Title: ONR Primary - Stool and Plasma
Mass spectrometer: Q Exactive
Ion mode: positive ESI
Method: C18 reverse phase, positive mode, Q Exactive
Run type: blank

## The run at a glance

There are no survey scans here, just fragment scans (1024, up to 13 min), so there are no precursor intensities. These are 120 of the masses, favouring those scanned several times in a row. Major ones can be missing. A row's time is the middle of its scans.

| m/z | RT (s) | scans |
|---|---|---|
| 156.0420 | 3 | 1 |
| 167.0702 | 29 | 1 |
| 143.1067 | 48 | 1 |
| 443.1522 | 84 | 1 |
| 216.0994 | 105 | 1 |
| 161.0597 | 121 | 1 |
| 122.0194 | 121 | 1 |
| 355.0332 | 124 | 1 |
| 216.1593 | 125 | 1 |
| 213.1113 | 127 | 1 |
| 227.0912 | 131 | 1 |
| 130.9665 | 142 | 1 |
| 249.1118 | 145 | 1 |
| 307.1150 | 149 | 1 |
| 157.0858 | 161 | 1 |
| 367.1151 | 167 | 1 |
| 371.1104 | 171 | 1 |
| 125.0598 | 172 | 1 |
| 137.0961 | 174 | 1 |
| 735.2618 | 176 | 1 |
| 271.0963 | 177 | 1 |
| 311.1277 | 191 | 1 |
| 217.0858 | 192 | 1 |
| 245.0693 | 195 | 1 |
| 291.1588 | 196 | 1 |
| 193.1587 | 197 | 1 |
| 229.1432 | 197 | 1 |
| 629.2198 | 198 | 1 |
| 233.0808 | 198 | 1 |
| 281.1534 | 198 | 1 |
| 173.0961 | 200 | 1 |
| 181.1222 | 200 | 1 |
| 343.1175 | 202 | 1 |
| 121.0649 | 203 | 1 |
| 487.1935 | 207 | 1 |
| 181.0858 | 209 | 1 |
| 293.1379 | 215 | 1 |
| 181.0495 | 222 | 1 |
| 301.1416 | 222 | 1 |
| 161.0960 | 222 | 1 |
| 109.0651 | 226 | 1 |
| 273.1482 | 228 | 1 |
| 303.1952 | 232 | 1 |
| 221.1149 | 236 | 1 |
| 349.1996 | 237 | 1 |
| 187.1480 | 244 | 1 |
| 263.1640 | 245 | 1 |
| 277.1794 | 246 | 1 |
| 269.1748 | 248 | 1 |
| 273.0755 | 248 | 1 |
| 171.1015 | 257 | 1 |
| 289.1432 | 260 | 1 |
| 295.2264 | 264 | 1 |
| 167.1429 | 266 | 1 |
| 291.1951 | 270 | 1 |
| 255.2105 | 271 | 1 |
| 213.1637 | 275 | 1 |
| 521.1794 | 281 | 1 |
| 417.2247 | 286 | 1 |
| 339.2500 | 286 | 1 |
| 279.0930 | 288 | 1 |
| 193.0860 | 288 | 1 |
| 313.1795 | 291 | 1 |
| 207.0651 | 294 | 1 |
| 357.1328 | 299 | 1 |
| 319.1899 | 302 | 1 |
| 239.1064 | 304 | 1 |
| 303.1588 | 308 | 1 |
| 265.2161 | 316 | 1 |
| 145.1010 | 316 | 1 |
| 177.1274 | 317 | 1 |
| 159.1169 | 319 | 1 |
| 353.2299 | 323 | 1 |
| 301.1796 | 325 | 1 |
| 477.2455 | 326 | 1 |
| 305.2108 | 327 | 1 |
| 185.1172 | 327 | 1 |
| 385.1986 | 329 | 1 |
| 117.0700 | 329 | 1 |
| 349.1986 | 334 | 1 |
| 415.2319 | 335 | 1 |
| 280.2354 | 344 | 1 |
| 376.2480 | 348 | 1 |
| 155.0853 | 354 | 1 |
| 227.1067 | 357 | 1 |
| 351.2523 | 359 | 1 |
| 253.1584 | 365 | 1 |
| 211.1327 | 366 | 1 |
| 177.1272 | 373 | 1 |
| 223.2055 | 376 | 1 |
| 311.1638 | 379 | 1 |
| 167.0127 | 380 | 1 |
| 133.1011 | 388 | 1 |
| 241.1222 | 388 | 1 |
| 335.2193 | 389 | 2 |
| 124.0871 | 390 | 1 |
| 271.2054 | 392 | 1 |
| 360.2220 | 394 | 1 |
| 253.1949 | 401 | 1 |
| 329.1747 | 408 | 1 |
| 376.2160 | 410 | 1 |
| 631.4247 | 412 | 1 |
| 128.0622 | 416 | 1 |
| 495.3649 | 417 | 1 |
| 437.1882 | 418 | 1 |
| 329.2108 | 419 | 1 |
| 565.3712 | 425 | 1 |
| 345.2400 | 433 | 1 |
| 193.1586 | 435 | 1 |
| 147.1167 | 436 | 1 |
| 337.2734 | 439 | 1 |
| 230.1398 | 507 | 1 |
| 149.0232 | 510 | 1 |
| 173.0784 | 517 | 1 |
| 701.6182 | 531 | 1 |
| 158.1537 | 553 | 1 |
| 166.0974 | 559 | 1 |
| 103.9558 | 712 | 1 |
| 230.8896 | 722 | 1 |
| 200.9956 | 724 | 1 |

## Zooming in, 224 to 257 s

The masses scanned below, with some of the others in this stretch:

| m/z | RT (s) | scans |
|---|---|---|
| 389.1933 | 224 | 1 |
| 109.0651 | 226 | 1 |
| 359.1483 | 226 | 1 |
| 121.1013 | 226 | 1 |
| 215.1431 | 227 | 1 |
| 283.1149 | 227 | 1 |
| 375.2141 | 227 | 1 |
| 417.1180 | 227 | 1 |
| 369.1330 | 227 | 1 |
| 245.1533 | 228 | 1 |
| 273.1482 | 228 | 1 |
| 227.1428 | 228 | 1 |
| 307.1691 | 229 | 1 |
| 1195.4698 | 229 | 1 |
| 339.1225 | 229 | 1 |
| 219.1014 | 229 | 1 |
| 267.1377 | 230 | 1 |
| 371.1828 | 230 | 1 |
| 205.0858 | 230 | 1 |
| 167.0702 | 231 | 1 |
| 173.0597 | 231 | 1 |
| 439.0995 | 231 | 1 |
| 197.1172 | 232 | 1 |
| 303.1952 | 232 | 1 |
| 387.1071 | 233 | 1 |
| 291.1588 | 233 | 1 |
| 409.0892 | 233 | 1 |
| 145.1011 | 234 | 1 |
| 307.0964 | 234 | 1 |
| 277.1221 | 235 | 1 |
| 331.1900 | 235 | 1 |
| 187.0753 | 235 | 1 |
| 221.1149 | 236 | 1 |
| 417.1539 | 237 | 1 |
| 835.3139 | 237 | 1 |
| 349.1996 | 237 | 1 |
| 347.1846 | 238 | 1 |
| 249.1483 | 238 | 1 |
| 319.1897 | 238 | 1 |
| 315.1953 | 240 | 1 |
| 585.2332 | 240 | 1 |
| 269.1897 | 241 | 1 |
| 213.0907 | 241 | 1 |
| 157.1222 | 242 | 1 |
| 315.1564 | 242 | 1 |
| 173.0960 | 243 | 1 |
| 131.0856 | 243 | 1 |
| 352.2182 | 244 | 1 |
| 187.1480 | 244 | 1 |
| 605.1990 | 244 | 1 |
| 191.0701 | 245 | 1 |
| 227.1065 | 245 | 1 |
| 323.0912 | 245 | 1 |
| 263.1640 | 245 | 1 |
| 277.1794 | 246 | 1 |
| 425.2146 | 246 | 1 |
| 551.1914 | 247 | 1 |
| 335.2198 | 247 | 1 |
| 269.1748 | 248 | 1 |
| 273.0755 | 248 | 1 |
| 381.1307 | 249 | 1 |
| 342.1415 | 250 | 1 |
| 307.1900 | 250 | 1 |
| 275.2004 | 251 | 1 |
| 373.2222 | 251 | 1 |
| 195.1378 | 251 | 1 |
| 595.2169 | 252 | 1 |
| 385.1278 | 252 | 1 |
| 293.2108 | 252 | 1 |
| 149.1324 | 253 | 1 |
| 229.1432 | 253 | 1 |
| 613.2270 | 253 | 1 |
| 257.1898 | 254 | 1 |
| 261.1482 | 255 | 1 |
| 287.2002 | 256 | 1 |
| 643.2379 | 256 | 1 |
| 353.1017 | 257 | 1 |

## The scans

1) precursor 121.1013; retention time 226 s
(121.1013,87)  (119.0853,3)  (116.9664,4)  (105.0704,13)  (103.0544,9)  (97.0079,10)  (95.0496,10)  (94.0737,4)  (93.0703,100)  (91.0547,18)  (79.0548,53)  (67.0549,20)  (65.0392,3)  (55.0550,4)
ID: The ion is C9H13+.
Peak assignments:
- 121.1013 C9H13+ precursor
- 105.0704 C8H9+
- 93.0703 C7H9+
- 91.0547 C7H7+
- 79.0548 C6H7+
- 67.0549 C5H7+
- 55.0550 C4H7+

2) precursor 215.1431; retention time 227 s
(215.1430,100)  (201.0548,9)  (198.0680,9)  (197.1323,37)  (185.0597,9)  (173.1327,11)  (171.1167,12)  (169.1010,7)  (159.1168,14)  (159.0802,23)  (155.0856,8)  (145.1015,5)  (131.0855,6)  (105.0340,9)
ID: The ion is C15H19O+.
Peak assignments:
- 215.1430 C15H19O+ precursor
- 197.1323 C15H17+
- 173.1327 C13H17+
- 171.1167 C13H15+
- 169.1010 C13H13+
- 159.1168 C12H15+
- 159.0802 C11H11O+
- 155.0856 C12H11+
- 145.1015 C11H13+
- 131.0855 C10H11+
- 105.0340 C7H5O+

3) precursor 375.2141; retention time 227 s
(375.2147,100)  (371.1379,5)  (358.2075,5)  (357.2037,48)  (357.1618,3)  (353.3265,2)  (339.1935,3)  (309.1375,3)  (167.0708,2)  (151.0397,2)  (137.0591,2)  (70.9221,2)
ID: Ion C20H32NaO5+, likely [M+Na]+ of C20H32O5; structure open.
Chance of each structure for C20H32O5 [M+Na]+:
- PGI2, CCCCCC(O)C=CC1C(O)CC2OC(=CCCCC(=O)O)CC21, p=49%
- Prostaglandin E2, CCCCCC(O)C=CC1C(O)CC(=O)C1CC=CCCCC(=O)O, p=11%
- PGD2 (LMFA03010004), CCCCCC(O)C=CC1C(=O)CC(O)C1CC=CCCCC(=O)O, p=4%
- other, p=36%
Peak assignments:
- 375.2147 C20H32NaO5+ precursor
- 357.2037 C20H30NaO4+
- 151.0397 C8H7O3+
- 137.0591 C8H9O2+

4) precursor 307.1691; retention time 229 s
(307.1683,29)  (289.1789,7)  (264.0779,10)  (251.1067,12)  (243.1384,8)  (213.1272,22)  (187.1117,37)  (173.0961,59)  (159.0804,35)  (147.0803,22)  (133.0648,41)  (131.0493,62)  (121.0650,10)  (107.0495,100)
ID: The ion is C21H23O2+.
Peak assignments:
- 307.1683 C21H23O2+ precursor
- 251.1067 C17H15O2+
- 243.1384 C16H19O2+
- 213.1272 C15H17O+
- 187.1117 C13H15O+
- 173.0961 C12H13O+
- 159.0804 C11H11O+
- 147.0803 C10H11O+
- 133.0648 C9H9O+
- 131.0493 C9H7O+
- 121.0650 C8H9O+
- 107.0495 C7H7O+

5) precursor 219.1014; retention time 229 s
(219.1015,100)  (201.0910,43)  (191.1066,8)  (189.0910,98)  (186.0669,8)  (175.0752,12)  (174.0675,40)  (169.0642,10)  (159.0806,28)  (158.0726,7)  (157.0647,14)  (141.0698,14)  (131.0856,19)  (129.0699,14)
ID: The ion is C13H15O3+.
Peak assignments:
- 219.1015 C13H15O3+ precursor
- 201.0910 C13H13O2+
- 191.1066 C12H15O2+
- 189.0910 C12H13O2+
- 175.0752 C11H11O2+
- 174.0675 C11H10O2+•
- 169.0642 C12H9O+
- 159.0806 C11H11O+
- 157.0647 C11H9O+
- 141.0698 C11H9+
- 131.0856 C10H11+
- 129.0699 C10H9+

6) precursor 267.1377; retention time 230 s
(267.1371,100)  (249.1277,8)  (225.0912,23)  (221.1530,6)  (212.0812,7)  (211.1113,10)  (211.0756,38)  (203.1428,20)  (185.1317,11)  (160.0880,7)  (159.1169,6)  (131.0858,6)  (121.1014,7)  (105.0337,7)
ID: The ion is C18H19O2+.
Chance of each structure for C18H18O2 [M+H]+:
- Honokiol, C=CCc1ccc(O)c(-c2ccc(O)c(CC=C)c2)c1, p=48%
- CC1=CC(=CC=C2C=CC(=O)C(C(C)C)=C2)C=CC1=O, p=3%
- Juncuenin B, C=Cc1c(C)c(O)cc2c1CCc1c-2ccc(O)c1C, p=3%
- other, p=46%
Peak assignments:
- 267.1371 C18H19O2+ precursor
- 249.1277 C18H17O+
- 225.0912 C15H13O2+
- 211.1113 C15H15O+
- 211.0756 C14H11O2+
- 160.0880 C11H12O+•
- 159.1169 C12H15+
- 131.0858 C10H11+
- 121.1014 C9H13+
- 105.0337 C7H5O+

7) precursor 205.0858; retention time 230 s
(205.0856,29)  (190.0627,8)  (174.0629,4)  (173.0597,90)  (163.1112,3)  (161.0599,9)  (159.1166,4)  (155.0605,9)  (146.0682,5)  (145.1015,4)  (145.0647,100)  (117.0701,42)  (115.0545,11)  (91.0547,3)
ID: Level 3: related to the [M+H-H2O]+ ion of Sinapyl alcohol, COc1cc(C=CCO)cc(OC)c1O, with +C (+12.0000 Da). (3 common, 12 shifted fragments) Ion formula C12H13O3+. The scaffold is a hypothesis.
Peak assignments:
- 205.0856 C12H13O3+ precursor
- 173.0597 C11H9O2+
- 161.0599 C10H9O2+
- 145.0647 C10H9O+
- 117.0701 C9H9+
- 115.0545 C9H7+
- 91.0547 C7H7+

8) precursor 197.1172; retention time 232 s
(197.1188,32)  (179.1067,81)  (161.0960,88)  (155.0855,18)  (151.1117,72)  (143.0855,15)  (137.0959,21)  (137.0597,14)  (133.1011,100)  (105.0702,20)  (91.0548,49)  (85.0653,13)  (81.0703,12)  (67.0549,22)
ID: Ion C11H17O3+, likely [M+H]+ of C11H16O3; structure open.
Peak assignments:
- 197.1188 C11H17O3+ precursor
- 179.1067 C11H15O2+
- 161.0960 C11H13O+
- 151.1117 C10H15O+
- 143.0855 C11H11+
- 137.0959 C9H13O+
- 137.0597 C8H9O2+
- 133.1011 C10H13+
- 105.0702 C8H9+
- 91.0548 C7H7+
- 85.0653 C5H9O+
- 81.0703 C6H9+
- 67.0549 C5H7+

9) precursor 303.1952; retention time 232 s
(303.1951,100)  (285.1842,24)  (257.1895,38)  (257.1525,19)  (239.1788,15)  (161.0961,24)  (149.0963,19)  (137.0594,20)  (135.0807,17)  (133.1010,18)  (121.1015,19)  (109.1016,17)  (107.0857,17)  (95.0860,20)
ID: The ion is C19H27O3+.
Peak assignments:
- 303.1951 C19H27O3+ precursor
- 257.1895 C18H25O+
- 161.0961 C11H13O+
- 149.0963 C10H13O+
- 137.0594 C8H9O2+
- 135.0807 C9H11O+
- 133.1010 C10H13+
- 121.1015 C9H13+
- 109.1016 C8H13+
- 107.0857 C8H11+
- 95.0860 C7H11+

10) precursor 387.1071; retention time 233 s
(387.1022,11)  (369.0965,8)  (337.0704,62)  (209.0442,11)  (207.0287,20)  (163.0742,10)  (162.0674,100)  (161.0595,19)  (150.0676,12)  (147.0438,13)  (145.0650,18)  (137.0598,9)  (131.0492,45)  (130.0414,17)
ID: [M+H]+ of Cleomiscosin A (C20H18O8); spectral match. COc1cc(C2Oc3c(OC)cc4ccc(=O)oc4c3OC2CO)ccc1O.
Peak assignments:
- 369.0965 C20H17O7+
- 337.0704 C19H13O6+
- 209.0442 C10H9O5+
- 207.0287 C10H7O5+
- 162.0674 C10H10O2+•
- 161.0595 C10H9O2+
- 150.0676 C9H10O2+•
- 147.0438 C9H7O2+
- 145.0650 C10H9O+
- 137.0598 C8H9O2+
- 131.0492 C9H7O+
- 130.0414 C9H6O+•

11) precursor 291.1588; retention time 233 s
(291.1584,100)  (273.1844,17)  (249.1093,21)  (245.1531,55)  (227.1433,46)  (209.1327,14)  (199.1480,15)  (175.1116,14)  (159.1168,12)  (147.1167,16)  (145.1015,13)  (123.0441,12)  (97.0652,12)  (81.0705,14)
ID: Ion C17H23O4+, likely [M+H]+ of C17H22O4; structure open.
Peak assignments:
- 291.1584 C17H23O4+ precursor
- 245.1531 C16H21O2+
- 227.1433 C16H19O+
- 209.1327 C16H17+
- 199.1480 C15H19+
- 175.1116 C12H15O+
- 159.1168 C12H15+
- 147.1167 C11H15+
- 145.1015 C11H13+
- 123.0441 C7H7O2+
- 97.0652 C6H9O+
- 81.0705 C6H9+

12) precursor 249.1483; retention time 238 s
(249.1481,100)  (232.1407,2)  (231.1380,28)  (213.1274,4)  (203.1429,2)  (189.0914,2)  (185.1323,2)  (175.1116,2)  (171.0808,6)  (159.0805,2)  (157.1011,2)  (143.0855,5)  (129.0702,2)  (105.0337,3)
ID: Ion C15H21O3+, likely [M+H]+ of C15H20O3; structure open.
Chance of each structure for C15H20O3 [M+H]+:
- parthenolide, C=C1C(=O)OC2C1CCC(C)=CCCC1(C)OC21, p=15%
- CC1(C)C2CC=C3C(=O)OC(O)C4CCC1C34C2, p=3%
- other, p=82%
Peak assignments:
- 249.1481 C15H21O3+ precursor
- 231.1380 C15H19O2+
- 213.1274 C15H17O+
- 203.1429 C14H19O+
- 189.0914 C12H13O2+
- 185.1323 C14H17+
- 175.1116 C12H15O+
- 171.0808 C12H11O+
- 159.0805 C11H11O+
- 157.1011 C12H13+
- 143.0855 C11H11+
- 129.0702 C10H9+
- 105.0337 C7H5O+

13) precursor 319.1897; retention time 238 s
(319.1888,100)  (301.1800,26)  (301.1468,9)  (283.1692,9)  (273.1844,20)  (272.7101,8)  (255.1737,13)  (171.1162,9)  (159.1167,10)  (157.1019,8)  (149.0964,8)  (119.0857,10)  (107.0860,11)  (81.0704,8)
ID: Mass differences fit H2O to 301.1800, 2 H2O to 283.1692, CH2O2 to 273.1844, CH2O2 + H2O to 255.1737. Fragments with one fitting formula: 159.1167 C12H15+, 157.1019 C12H13+, 149.0964 C10H13O+, 119.0857 C9H11+, 107.0860 C8H11+, 81.0704 C6H9+. No formula scored well. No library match.

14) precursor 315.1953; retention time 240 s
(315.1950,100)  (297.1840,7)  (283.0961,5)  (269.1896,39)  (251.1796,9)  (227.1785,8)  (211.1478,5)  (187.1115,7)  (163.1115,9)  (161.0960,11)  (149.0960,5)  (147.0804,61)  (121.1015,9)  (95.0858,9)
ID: Ion C20H27O3+, likely [M+H]+ of C20H26O3; structure open.
Chance of each structure for C20H26O3 [M+H]+:
- CC(C)c1ccc2c(c1)C(=O)CC1C(C)(C(=O)O)CCCC21C, p=15%
- C=C(C)c1ccc2c(c1)CCC1C(C)(CCCC1(C)C(=O)O)O2, p=4%
- 12-Oxograndiflorenic acid, C=C1CC23CCC4C(C)(C(=O)O)CCCC4(C)C2=CC(=O)C1C3, p=3%
- other, p=78%
Peak assignments:
- 315.1950 C20H27O3+ precursor
- 269.1896 C19H25O+
- 251.1796 C19H23+
- 211.1478 C16H19+
- 187.1115 C13H15O+
- 163.1115 C11H15O+
- 161.0960 C11H13O+
- 149.0960 C10H13O+
- 147.0804 C10H11O+
- 121.1015 C9H13+
- 95.0858 C7H11+

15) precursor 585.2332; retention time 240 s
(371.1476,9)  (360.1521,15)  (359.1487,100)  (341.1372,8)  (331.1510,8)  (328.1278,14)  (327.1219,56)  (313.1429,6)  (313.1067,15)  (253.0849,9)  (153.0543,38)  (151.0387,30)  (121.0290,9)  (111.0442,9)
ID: Ion C31H37O11+, likely [M+H]+ of C31H36O11; structure open.
Chance of each structure for C31H36O11 [M+H]+:
- COc1cc(C(=O)C(CO)Oc2c(OC)cc(C3Oc4c(OC)cc(CCCO)cc4C3CO)cc2OC)ccc1O (in silico), p=17%
- COC1=CC2(C=C(OC)C1=O)C(CO)C(c1ccc(O)c(OC)c1)OC2C(CO)Oc1ccc(C=CCO)cc1OC, p=3%
- other, p=80%
Peak assignments:
- 359.1487 C20H23O6+
- 313.1067 C18H17O5+
- 153.0543 C8H9O3+
- 151.0387 C8H7O3+
- 121.0290 C7H5O2+
- 111.0442 C6H7O2+

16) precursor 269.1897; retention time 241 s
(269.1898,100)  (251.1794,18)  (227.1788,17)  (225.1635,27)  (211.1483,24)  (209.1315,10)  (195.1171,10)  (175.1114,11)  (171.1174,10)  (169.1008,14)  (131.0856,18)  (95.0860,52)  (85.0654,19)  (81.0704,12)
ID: The ion is C19H25O+.
Peak assignments:
- 269.1898 C19H25O+ precursor
- 251.1794 C19H23+
- 225.1635 C17H21+
- 211.1483 C16H19+
- 195.1171 C15H15+
- 175.1114 C12H15O+
- 171.1174 C13H15+
- 169.1008 C13H13+
- 131.0856 C10H11+
- 95.0860 C7H11+
- 85.0654 C5H9O+
- 81.0704 C6H9+

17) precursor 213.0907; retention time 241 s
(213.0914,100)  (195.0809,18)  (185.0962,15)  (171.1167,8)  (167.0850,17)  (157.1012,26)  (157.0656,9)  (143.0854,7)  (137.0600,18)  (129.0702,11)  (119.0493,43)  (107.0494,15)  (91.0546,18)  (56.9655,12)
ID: The ion is C14H13O2+.
Peak assignments:
- 213.0914 C14H13O2+ precursor
- 195.0809 C14H11O+
- 185.0962 C13H13O+
- 167.0850 C13H11+
- 157.1012 C12H13+
- 157.0656 C11H9O+
- 143.0854 C11H11+
- 137.0600 C8H9O2+
- 129.0702 C10H9+
- 119.0493 C8H7O+
- 107.0494 C7H7O+
- 91.0546 C7H7+

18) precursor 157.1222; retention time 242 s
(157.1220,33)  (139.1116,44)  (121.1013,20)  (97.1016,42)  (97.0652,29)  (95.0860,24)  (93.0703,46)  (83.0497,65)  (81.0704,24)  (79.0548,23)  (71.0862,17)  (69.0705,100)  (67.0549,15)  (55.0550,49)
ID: [M+H]+ of C9H16O2; a weak lead is Delta-nonalactone, CCCCC1CCCC(=O)O1 or something close to it.
Chance of each structure for C9H16O2 [M+H]+:
- Delta-nonalactone, CCCCC1CCCC(=O)O1, p=28%
- -Nonanolactone, CCCCCC1CCC(=O)O1, p=14%
- 3-Methyl-4-octanolide, CCCCC1OC(=O)CC1C, p=5%
- 4-Hydroxynonenal, CCCCCC(O)C=CC=O, p=3%
- other, p=50%
Peak assignments:
- 157.1220 C9H17O2+ precursor
- 139.1116 C9H15O+
- 121.1013 C9H13+
- 97.1016 C7H13+
- 97.0652 C6H9O+
- 95.0860 C7H11+
- 93.0703 C7H9+
- 83.0497 C5H7O+
- 81.0704 C6H9+
- 79.0548 C6H7+
- 71.0862 C5H11+
- 69.0705 C5H9+
- 67.0549 C5H7+
- 55.0550 C4H7+

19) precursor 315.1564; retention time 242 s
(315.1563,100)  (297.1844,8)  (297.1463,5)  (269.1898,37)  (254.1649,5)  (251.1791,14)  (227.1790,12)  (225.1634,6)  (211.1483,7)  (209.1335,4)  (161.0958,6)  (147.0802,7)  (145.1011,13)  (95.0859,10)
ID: Ion C17H24NaO4+, likely [M+Na]+ of C17H24O4; structure open.
Peak assignments:
- 315.1563 C17H24NaO4+ precursor
- 297.1463 C17H22NaO3+
- 254.1649 C16H23NaO+•
- 211.1483 C16H19+
- 209.1335 C16H17+
- 161.0958 C11H13O+
- 147.0802 C10H11O+
- 145.1011 C11H13+
- 95.0859 C7H11+

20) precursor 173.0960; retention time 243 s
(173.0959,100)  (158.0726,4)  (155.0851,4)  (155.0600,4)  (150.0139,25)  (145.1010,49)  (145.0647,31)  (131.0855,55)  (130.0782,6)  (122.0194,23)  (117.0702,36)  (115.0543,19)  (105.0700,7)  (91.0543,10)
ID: The ion is C12H13O+.
Peak assignments:
- 173.0959 C12H13O+ precursor
- 155.0851 C12H11+
- 145.1010 C11H13+
- 145.0647 C10H9O+
- 131.0855 C10H11+
- 130.0782 C10H10+•
- 117.0702 C9H9+
- 115.0543 C9H7+
- 105.0700 C8H9+
- 91.0543 C7H7+

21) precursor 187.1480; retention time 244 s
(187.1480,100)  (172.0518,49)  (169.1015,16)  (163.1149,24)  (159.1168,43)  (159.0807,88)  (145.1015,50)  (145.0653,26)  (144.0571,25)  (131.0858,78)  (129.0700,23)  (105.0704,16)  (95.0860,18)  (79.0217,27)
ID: The ion is C14H19+. A better scan would help confirm this.

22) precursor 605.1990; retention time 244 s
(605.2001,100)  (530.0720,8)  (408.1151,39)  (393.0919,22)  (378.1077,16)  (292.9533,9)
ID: The ion is C31H34NaO11+. A better scan would help confirm this.

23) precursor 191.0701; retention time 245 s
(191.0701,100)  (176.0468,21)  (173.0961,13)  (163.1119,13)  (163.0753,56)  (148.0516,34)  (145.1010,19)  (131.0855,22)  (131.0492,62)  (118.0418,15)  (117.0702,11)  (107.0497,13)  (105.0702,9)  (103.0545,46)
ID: The ion is C11H11O3+.
Peak assignments:
- 191.0701 C11H11O3+ precursor
- 176.0468 C10H8O3+•
- 163.0753 C10H11O2+
- 148.0516 C9H8O2+•
- 131.0492 C9H7O+
- 118.0418 C8H6O+•
- 117.0702 C9H9+
- 107.0497 C7H7O+
- 105.0702 C8H9+
- 103.0545 C8H7+

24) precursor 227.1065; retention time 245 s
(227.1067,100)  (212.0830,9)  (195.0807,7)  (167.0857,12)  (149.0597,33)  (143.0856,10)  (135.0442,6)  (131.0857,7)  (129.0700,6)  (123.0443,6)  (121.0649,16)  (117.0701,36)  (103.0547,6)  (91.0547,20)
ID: [M+H]+ of C15H14O2; best candidate, uncertain: Pinosylvin methyl ether, COc1cc(O)cc(C=Cc2ccccc2)c1.
Chance of each structure for C15H14O2 [M+H]+:
- Pinosylvin methyl ether, COc1cc(O)cc(C=Cc2ccccc2)c1, p=65%
- C=C1C(OC)=CC(=O)C1C=Cc1ccccc1, p=4%
- 5-methoxy-2-[(E)-2-phenylethenyl]phenol, COc1ccc(C=Cc2ccccc2)c(O)c1, p=3%
- other, p=28%
Peak assignments:
- 227.1067 C15H15O2+ precursor
- 212.0830 C14H12O2+•
- 195.0807 C14H11O+
- 167.0857 C13H11+
- 149.0597 C9H9O2+
- 143.0856 C11H11+
- 135.0442 C8H7O2+
- 131.0857 C10H11+
- 129.0700 C10H9+
- 123.0443 C7H7O2+
- 121.0649 C8H9O+
- 117.0701 C9H9+
- 103.0547 C8H7+
- 91.0547 C7H7+

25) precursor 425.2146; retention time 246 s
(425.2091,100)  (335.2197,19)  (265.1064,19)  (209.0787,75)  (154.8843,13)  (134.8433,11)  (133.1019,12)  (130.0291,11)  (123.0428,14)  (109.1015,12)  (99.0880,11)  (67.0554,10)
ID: Ion formula probably C20H34NaO8+. Another ion of the same compound would help confirm this.
Peak assignments:
- 335.2197 C18H32NaO4+
- 209.0787 C9H14NaO4+
- 133.1019 C10H13+
- 123.0428 C5H8NaO2+
- 109.1015 C8H13+

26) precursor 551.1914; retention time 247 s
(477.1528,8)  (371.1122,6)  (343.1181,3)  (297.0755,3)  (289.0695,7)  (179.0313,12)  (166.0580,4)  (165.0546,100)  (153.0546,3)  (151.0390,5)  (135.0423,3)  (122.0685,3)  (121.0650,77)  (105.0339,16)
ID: Ion formula probably C30H31O10+.
Peak assignments:
- 371.1122 C20H19O7+
- 165.0546 C9H9O3+
- 151.0390 C8H7O3+
- 121.0650 C8H9O+
- 105.0339 C7H5O+

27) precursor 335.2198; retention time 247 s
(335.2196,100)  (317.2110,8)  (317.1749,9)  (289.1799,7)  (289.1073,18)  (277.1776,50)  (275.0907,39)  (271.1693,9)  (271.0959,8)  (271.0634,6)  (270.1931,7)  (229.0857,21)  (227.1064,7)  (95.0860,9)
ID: Ion formula probably C18H32NaO4+. Another ion of the same compound would help confirm this.

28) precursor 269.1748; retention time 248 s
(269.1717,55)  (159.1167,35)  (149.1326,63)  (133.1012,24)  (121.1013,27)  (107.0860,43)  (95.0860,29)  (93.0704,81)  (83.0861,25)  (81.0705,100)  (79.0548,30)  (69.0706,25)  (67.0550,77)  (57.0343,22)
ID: Fragments with one fitting formula: 149.1326 C11H17+, 133.1012 C10H13+, 121.1013 C9H13+, 107.0860 C8H11+, 95.0860 C7H11+, 93.0704 C7H9+, 83.0861 C6H11+, 81.0705 C6H9+, 79.0548 C6H7+. No formula scored well. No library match.

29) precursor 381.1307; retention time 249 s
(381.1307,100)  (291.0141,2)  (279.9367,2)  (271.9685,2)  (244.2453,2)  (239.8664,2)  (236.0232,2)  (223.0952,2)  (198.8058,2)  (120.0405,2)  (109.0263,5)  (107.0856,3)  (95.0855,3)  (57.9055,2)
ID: Ion C20H22NaO6+, likely [M+Na]+ of C20H22O6; structure open.

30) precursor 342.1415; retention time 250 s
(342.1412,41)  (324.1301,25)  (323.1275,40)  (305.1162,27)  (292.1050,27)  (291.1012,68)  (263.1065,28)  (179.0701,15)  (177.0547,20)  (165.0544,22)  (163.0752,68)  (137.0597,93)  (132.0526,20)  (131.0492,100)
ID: Likely calcium adduct ion: CaC15H28NO3S+.

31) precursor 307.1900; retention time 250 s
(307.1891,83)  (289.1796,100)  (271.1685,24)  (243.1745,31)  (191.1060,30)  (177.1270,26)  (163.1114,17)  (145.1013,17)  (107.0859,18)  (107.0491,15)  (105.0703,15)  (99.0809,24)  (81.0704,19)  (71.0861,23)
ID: Mass differences fit H2O to 289.1796, 2 H2O to 271.1685, CH2O2 + H2O to 243.1745. Fragments with one fitting formula: 145.1013 C11H13+, 107.0859 C8H11+, 107.0491 C7H7O+, 105.0703 C8H9+, 99.0809 C6H11O+, 81.0704 C6H9+, 71.0861 C5H11+. No formula scored well. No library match.

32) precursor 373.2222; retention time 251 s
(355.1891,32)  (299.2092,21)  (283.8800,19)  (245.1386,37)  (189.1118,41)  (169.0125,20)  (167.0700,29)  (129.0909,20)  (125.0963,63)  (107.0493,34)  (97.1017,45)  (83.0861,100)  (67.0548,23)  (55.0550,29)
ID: Ion formula probably C19H33O7+. A better scan would help confirm this.
Peak assignments:
- 245.1386 C12H21O5+
- 189.1118 C9H17O4+
- 169.0125 C7H5O5+
- 167.0700 C9H11O3+
- 129.0909 C7H13O2+
- 125.0963 C8H13O+
- 107.0493 C7H7O+
- 97.1017 C7H13+
- 83.0861 C6H11+
- 67.0548 C5H7+
- 55.0550 C4H7+

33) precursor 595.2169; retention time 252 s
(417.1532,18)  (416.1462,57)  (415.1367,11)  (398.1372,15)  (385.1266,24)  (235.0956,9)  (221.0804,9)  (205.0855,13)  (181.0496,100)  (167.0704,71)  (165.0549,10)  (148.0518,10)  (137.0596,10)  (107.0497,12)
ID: Ion formula probably C32H35O11+. Another ion of the same compound would help confirm this.
Peak assignments:
- 416.1462 C22H24O8+•
- 398.1372 C22H22O7+•
- 221.0804 C12H13O4+
- 205.0855 C12H13O3+
- 181.0496 C9H9O4+
- 167.0704 C9H11O3+
- 165.0549 C9H9O3+
- 148.0518 C9H8O2+•
- 137.0596 C8H9O2+
- 107.0497 C7H7O+

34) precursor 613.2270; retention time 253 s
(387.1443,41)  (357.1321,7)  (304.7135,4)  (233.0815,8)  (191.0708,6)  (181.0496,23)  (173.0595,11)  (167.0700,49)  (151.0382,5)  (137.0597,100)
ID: Ion C32H37O12+, likely [M+H]+ of C32H36O12; structure open.
Peak assignments:
- 387.1443 C21H23O7+
- 233.0815 C13H13O4+
- 191.0708 C11H11O3+
- 181.0496 C9H9O4+
- 173.0595 C11H9O2+
- 167.0700 C9H11O3+
- 137.0597 C8H9O2+

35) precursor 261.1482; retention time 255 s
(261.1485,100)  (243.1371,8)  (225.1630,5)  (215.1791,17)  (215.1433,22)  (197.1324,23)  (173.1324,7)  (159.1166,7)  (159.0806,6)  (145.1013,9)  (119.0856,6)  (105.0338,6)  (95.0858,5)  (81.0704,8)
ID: Ion formula probably C16H21O3+. Possibly formed in the source.
Peak assignments:
- 261.1485 C16H21O3+ precursor
- 215.1433 C15H19O+
- 197.1324 C15H17+
- 173.1324 C13H17+
- 159.1166 C12H15+
- 159.0806 C11H11O+
- 145.1013 C11H13+
- 119.0856 C9H11+
- 105.0338 C7H5O+
- 95.0858 C7H11+
- 81.0704 C6H9+

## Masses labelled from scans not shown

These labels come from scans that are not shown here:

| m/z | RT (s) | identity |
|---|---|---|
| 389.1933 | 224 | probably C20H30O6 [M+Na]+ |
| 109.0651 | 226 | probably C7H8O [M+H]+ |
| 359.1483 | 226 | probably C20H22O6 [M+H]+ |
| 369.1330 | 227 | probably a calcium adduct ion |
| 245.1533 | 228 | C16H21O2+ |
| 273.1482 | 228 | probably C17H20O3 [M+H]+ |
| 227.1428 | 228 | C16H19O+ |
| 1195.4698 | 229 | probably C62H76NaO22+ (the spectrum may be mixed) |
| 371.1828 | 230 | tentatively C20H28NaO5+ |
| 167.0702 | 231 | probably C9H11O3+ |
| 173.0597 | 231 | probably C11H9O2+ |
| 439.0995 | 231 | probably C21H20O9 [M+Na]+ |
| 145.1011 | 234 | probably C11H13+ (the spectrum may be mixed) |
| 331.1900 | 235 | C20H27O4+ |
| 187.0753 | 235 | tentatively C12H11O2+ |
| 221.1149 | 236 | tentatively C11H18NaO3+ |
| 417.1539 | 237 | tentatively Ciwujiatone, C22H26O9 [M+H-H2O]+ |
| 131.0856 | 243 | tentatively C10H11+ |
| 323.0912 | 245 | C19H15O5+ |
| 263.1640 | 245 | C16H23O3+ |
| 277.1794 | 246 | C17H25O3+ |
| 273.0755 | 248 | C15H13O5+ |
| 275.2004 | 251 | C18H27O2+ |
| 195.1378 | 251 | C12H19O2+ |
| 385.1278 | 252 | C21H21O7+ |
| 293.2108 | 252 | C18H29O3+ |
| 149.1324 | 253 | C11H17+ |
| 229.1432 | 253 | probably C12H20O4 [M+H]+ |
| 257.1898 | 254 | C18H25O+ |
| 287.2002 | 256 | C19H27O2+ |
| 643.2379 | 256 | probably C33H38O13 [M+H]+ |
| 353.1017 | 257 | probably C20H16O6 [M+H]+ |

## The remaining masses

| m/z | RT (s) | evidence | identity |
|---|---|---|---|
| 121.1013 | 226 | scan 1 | C9H13+ |
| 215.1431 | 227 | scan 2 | C15H19O+ |
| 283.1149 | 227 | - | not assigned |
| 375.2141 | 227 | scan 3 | probably C20H32O5 [M+Na]+ |
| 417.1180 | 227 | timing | probably [M+H]+ of the molecule that gives 439.0995 (C21H20O9) |
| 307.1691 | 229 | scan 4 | C21H23O2+ |
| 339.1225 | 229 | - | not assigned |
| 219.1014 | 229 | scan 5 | C13H15O3+ |
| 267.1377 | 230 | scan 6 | C18H19O2+ |
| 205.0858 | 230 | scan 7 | C12H13O3+ |
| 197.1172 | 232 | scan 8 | probably C11H16O3 [M+H]+ |
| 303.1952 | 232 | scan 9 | C19H27O3+ |
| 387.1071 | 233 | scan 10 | putatively Cleomiscosin A, C20H18O8 [M+H]+ |
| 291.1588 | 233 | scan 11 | probably C17H22O4 [M+H]+ |
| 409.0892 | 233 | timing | probably [M+Na]+ of the molecule that gives 387.1071 (putatively Cleomiscosin A) |
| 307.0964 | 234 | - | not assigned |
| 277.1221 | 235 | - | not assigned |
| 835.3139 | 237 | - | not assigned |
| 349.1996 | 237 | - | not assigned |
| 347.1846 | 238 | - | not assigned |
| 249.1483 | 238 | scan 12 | probably C15H20O3 [M+H]+ |
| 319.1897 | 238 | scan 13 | not assigned |
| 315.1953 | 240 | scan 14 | probably C20H26O3 [M+H]+ |
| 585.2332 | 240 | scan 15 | probably C31H36O11 [M+H]+ |
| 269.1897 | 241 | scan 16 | C19H25O+ |
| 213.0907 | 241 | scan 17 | C14H13O2+ |
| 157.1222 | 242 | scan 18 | tentatively Delta-nonalactone or an isomer, C9H16O2 [M+H]+ |
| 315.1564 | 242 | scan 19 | probably C17H24O4 [M+Na]+ |
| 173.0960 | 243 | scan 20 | C12H13O+ |
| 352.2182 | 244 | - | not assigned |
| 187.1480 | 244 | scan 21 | probably C14H19+ |
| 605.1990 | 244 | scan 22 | probably C31H34NaO11+ |
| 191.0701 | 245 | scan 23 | C11H11O3+ |
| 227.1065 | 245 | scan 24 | tentatively Pinosylvin methyl ether, C15H14O2 [M+H]+ |
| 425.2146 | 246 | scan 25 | tentatively C20H34NaO8+ |
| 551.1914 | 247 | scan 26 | tentatively C30H31O10+ |
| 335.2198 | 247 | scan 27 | tentatively C18H32NaO4+ |
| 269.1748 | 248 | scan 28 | not assigned |
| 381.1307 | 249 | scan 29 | probably C20H22O6 [M+Na]+ |
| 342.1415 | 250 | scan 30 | probably a calcium adduct ion |
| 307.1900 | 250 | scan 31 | not assigned |
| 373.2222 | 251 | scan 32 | tentatively C19H33O7+ |
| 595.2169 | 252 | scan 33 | tentatively C32H35O11+ |
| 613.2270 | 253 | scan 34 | probably C32H36O12 [M+H]+ |
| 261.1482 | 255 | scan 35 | tentatively C16H21O3+ |

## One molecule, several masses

- At 231 s, 2 masses probably come from one molecule, C21H20O9: 439.0995 [M+Na]+ and 417.1180 [M+H]+.
- At 233 s, 2 masses probably come from one molecule, putatively Cleomiscosin A (C20H18O8): 387.1071 [M+H]+ and 409.0892 [M+Na]+.